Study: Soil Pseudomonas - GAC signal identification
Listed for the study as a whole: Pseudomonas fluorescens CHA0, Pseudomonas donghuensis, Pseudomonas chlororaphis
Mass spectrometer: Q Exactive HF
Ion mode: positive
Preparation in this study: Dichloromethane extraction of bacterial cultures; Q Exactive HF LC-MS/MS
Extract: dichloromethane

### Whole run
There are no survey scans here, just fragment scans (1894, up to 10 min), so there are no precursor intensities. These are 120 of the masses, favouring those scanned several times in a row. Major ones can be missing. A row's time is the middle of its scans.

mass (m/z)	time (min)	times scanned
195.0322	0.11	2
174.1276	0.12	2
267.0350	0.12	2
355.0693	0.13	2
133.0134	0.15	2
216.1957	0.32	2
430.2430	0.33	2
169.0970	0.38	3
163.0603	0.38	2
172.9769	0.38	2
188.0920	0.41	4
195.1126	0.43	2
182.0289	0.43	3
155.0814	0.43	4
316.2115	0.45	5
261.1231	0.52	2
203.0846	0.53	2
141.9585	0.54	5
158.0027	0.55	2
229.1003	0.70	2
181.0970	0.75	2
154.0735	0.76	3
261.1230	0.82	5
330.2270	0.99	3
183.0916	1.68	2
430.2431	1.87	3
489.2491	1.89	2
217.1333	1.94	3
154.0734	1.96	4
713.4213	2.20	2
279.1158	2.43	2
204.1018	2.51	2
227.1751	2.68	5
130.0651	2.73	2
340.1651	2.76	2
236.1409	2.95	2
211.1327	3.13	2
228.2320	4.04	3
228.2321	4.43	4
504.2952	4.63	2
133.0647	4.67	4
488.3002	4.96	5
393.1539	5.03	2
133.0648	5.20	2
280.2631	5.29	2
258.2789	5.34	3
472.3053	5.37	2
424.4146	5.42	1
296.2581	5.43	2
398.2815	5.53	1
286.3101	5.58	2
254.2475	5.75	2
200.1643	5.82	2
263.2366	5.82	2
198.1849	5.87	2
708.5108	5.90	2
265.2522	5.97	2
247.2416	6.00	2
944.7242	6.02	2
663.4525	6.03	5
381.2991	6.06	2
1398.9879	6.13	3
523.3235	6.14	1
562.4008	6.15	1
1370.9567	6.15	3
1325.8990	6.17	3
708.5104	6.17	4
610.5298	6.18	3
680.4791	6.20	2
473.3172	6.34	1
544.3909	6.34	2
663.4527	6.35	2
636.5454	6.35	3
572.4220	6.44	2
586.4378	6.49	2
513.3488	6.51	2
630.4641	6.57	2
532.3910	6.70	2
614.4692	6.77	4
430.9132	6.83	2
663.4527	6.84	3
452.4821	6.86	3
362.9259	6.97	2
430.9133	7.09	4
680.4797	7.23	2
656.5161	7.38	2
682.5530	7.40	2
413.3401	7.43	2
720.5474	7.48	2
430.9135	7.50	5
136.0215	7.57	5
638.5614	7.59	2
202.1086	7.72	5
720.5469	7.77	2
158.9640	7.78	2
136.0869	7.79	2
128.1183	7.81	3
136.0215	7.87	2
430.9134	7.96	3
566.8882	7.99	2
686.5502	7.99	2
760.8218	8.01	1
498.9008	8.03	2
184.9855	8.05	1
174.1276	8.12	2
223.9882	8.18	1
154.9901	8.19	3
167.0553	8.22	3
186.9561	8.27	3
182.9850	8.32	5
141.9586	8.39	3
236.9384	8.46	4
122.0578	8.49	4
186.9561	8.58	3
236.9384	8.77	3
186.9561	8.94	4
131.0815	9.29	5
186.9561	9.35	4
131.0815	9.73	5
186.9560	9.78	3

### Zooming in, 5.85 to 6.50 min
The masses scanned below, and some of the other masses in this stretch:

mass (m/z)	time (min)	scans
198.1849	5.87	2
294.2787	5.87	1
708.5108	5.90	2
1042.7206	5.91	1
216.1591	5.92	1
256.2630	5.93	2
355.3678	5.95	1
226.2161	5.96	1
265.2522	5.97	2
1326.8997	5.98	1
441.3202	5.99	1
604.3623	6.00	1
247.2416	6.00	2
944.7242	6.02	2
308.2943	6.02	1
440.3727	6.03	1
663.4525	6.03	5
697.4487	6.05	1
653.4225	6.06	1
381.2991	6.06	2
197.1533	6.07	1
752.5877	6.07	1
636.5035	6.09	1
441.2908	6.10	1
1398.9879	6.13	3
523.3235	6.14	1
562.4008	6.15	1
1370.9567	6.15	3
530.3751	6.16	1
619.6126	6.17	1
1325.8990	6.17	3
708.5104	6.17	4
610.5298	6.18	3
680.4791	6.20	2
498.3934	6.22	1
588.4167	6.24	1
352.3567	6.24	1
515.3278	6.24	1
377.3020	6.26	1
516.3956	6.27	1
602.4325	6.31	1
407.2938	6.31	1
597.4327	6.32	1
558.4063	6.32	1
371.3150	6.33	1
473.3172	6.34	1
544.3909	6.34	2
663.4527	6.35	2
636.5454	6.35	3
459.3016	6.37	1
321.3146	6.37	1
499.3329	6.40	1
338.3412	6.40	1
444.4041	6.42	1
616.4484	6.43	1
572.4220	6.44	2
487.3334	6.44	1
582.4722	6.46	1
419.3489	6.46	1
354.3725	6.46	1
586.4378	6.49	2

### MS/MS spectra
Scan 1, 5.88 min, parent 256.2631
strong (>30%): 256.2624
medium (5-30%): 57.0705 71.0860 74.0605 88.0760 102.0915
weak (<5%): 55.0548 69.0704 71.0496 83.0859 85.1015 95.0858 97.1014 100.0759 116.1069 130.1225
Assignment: Composition C16H34NO+; not identified further. (p = 1.00) Class: Fatty Acyls.

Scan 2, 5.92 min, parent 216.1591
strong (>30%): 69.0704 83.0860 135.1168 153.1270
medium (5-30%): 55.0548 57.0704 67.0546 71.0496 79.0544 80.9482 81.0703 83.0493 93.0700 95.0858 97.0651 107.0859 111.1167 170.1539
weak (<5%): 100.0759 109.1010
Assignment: Ion C11H22NO3+, likely [M+NH4]+ of C11H18O3; structure open. (p = 0.86)

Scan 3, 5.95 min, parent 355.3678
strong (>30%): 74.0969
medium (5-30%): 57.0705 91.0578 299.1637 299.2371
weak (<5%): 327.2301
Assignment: Ion formula probably C22H47N2O+. Another ion of the same compound would help confirm this. (p = 0.82)

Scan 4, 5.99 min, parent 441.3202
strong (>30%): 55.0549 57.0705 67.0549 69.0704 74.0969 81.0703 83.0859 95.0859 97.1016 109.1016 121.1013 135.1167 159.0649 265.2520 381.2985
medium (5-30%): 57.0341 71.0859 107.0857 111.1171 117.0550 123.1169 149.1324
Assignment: Ion C25H45O6+, likely [M+H]+ of C25H44O6; structure open. (p = 0.95) Class: Glycerolipids.

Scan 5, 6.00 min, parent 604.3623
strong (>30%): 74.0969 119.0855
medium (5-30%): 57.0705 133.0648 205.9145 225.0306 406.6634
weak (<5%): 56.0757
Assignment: Fragments with one fitting formula: 119.0855 C9H11+, 74.0969 C4H12N+. Tentative formulas, best first: C37H50NO6+, score 0.49.

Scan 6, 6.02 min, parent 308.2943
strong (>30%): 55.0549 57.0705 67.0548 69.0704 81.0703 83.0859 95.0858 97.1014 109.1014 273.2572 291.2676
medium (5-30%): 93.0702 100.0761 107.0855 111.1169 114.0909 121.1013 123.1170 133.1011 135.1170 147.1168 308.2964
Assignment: Precursor loses NH3 to 291.2676, H2O + NH3 to 273.2572. Fragments: 95.0858 C7H11+, 69.0704 C5H9+. A weak lead: FA 20:2 amide, C20H37NO, [M+H]+. (p = 0.59)

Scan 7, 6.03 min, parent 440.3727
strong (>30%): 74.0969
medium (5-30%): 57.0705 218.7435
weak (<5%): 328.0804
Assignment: Ion formula probably C26H50NO4+. A better scan would help confirm this. (p = 0.78)

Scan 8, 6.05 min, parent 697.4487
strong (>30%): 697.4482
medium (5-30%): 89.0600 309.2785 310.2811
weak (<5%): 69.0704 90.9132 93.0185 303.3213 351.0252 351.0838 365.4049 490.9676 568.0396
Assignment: Fragments with one fitting formula: 89.0600 C4H9O2+, 69.0704 C5H9+.

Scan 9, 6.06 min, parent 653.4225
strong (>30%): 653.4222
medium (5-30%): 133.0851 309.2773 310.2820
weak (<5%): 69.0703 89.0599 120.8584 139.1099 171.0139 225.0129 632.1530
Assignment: Fragments with one fitting formula: 89.0599 C4H9O2+, 69.0703 C5H9+.

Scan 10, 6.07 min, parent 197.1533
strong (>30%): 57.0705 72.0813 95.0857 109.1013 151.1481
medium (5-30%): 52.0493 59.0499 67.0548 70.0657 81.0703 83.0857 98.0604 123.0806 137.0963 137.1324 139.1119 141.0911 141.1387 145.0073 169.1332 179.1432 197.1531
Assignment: Precursor loses H2O to 179.1432, CH2O2 to 151.1481, C4H8 to 141.0911. Fragments with one fitting formula: 151.1481 C11H19+, 141.0911 C8H13O2+, 123.0806 C8H11O+, 109.1013 C8H13+, 95.0857 C7H11+.

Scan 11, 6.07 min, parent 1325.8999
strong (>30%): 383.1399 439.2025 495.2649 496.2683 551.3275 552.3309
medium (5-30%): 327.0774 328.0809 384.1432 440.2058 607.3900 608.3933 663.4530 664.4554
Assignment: Composition C84H127O8P2+; not identified further. Another ion of the same compound would help confirm this.

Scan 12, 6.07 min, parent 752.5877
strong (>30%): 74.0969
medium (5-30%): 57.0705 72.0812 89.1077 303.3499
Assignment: Fragments with one fitting formula: 89.1077 C4H13N2+, 74.0969 C4H12N+, 72.0812 C4H10N+.

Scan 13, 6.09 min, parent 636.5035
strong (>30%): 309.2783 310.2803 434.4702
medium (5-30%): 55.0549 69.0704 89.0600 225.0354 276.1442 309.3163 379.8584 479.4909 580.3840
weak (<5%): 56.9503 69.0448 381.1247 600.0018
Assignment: Fragments with one fitting formula: 89.0600 C4H9O2+, 69.0704 C5H9+.

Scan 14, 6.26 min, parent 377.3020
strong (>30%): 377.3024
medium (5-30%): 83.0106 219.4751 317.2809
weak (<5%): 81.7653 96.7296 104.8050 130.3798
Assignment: Precursor loses C2H4O2 to 317.2809. Ion formula probably C22H42NaO3+.

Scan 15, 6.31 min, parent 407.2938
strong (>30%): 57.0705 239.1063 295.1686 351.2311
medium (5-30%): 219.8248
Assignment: Precursor loses C4H8 to 351.2311. Ion formula probably C28H39O2+. (p = 0.71).
Chance of each structure for C28H38O2 [M+H]+: CC(C)(C)c1cc2c(c(-c3c(O)c(C(C)(C)C)cc4c3CCCC4)c1O)CCCC2: 26% | CC(C)=CC1=CC(=C2C=C(C(C)(C)C)C(=O)C(C(C)(C)C)=C2)C=C(C(C)(C)C)C1=O: 5% | CC(C)C1=CC(=C=C2C=C(C(C)(C)C)C(=O)C(C(C)(C)C)=C2)C=C(C(C)(C)C)C1=O (in silico): 3% | none of these: 66%

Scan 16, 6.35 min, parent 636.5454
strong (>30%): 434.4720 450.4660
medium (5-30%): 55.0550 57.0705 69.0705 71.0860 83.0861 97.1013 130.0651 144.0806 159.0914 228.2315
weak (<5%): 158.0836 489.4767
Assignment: Fragments with one fitting formula: 159.0914 C10H11N2+, 144.0806 C10H10N+, 130.0651 C9H8N+, 97.1013 C7H13+, 71.0860 C5H11+.

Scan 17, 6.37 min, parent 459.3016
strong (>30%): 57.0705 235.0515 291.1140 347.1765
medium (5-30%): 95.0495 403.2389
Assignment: Ion C28H44O3P+, likely [M+H]+ of C28H43O3P; structure open. (p = 0.89).
Chance of each structure for C28H43O3P [M+H]+: bis(2,4-ditert-butylphenyl) hydrogen phosphite, CC(C)(C)c1ccc(OP(O)Oc2ccc(C(C)(C)C)cc2C(C)(C)C)c(C(C)(C)C)c1: 49% | bis(3,5-ditert-butylphenyl) hydrogen phosphite, CC(C)(C)c1cc(OP(O)Oc2cc(C(C)(C)C)cc(C(C)(C)C)c2)cc(C(C)(C)C)c1: 3% | bis(3,4-ditert-butylphenyl) hydrogen phosphite, CC(C)(C)c1ccc(OP(O)Oc2ccc(C(C)(C)C)c(C(C)(C)C)c2)cc1C(C)(C)C: 3% | none of these: 45%

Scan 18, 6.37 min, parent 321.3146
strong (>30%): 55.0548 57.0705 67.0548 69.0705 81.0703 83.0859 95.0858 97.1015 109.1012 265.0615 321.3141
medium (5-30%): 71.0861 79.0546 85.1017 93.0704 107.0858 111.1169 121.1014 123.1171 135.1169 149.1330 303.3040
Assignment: Precursor loses H2O to 303.3040. Fragment formulas: 97.1015 C7H13+, 95.0858 C7H11+, 83.0859 C6H11+, 81.0703 C6H9+, 69.0705 C5H9+, 55.0548 C4H7+. Ion C22H41O+, likely [M+H-H2O]+ of C22H42O2; structure open. (p = 0.85)

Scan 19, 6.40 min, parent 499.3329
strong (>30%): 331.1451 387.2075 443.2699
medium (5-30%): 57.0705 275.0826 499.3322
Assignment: Ion formula probably C31H48O3P+.

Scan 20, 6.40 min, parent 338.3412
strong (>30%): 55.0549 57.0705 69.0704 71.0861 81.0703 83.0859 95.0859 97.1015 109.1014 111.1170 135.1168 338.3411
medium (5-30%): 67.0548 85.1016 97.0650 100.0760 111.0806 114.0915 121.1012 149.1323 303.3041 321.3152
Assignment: Precursor loses NH3 to 321.3152, H2O + NH3 to 303.3041. Ion C22H44NO+, likely [M+H]+ of C22H43NO; structure open. (p = 0.94) Class: Fatty Acyls.

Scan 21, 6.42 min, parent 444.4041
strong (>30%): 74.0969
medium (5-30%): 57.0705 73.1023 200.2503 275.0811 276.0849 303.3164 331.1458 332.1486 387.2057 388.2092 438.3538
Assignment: Ion formula probably C26H54NO4+. A better scan would help confirm this. (p = 0.85).
Chance of each structure for C26H53NO4 [M+H]+: (1-hydroxy-3-octadecoxypropan-2-yl) N-butylcarbamate, CCCCCCCCCCCCCCCCCCOCC(CO)OC(=O)NCCCC: 17% | none of these: 83%

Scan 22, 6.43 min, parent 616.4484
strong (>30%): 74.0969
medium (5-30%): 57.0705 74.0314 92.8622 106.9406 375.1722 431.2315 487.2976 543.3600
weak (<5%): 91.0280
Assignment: Fragments with one fitting formula: 74.0969 C4H12N+. Tentative formulas, best first: C37H63NO4P+, score 0.16.

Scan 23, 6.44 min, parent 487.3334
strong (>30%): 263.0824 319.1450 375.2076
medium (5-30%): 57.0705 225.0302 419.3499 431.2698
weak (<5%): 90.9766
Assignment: Ion C30H48O3P+, likely [M+H]+ of C30H47O3P; structure open.

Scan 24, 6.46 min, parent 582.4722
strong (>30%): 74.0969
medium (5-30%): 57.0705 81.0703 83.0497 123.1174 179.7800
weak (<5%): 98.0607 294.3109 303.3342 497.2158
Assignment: Fragments with one fitting formula: 123.1174 C9H15+, 83.0497 C5H7O+, 81.0703 C6H9+, 74.0969 C4H12N+. Tentative formulas, best first: C34H64NO6+, score 0.69.

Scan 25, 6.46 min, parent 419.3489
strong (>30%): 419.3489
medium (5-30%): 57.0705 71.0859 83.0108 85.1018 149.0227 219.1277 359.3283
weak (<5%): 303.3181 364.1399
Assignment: Precursor loses C2H4O2 to 359.3283. Fragment formulas: 83.0108 C2H4NaO2+, 71.0859 C5H11+, 57.0705 C4H9+. Ion formula probably C25H48NaO3+. (p = 0.66)

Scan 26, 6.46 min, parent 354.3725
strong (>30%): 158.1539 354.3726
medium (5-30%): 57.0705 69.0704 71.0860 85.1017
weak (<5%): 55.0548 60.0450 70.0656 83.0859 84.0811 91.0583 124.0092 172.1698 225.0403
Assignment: Ion C23H48NO+, likely [M+H]+ of C23H47NO; structure open. (p = 0.86)

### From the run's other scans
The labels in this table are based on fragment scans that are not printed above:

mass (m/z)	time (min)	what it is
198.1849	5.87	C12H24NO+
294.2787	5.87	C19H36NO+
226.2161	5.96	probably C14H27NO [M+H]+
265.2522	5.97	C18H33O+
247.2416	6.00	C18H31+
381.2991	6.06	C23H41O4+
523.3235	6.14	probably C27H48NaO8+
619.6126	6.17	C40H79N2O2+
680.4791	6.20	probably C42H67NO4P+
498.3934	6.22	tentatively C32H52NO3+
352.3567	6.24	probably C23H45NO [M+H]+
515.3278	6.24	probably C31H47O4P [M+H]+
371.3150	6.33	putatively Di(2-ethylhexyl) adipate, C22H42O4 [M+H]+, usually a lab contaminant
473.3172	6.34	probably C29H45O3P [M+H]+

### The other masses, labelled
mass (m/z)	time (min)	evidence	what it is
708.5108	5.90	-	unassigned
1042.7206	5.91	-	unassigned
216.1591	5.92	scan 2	probably C11H18O3 [M+NH4]+
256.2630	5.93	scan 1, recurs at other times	C16H34NO+ (perhaps background, or a peak's tail)
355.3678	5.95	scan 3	tentatively C22H47N2O+
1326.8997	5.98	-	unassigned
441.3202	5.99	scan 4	probably C25H44O6 [M+H]+
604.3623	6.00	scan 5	unassigned
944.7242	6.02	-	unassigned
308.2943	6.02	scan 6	tentatively FA 20:2 amide, C20H37NO [M+H]+
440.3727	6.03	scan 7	tentatively C26H50NO4+
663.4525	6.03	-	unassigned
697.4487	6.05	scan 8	unassigned
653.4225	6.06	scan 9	unassigned
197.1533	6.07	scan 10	unassigned
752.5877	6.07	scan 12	unassigned
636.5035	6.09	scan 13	unassigned
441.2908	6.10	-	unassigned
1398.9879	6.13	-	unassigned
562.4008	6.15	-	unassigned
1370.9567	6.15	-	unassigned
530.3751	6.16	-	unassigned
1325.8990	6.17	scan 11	probably C84H127O8P2+
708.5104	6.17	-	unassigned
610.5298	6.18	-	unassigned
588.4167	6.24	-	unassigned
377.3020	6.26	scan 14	tentatively C22H42NaO3+
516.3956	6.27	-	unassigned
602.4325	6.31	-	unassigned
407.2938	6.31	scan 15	tentatively C28H39O2+
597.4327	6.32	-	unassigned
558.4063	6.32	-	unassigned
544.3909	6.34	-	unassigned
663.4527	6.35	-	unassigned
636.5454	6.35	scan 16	unassigned
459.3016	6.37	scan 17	probably C28H43O3P [M+H]+
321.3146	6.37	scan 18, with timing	probably [M+H-NH3]+ of the molecule that gives 338.3412 (C22H43NO)
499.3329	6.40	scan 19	tentatively C31H48O3P+
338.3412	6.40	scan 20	probably C22H43NO [M+H]+
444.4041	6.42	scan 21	tentatively C26H54NO4+
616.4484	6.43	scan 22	unassigned
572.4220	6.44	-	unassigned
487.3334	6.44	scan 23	probably C30H47O3P [M+H]+
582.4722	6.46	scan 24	unassigned
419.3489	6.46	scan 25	tentatively C25H48NaO3+
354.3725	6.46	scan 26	probably C23H47NO [M+H]+
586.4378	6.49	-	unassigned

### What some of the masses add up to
- At 6.40 min, 2 masses probably come from one molecule, C22H43NO: 338.3412 [M+H]+ and 321.3146 [M+H-NH3]+.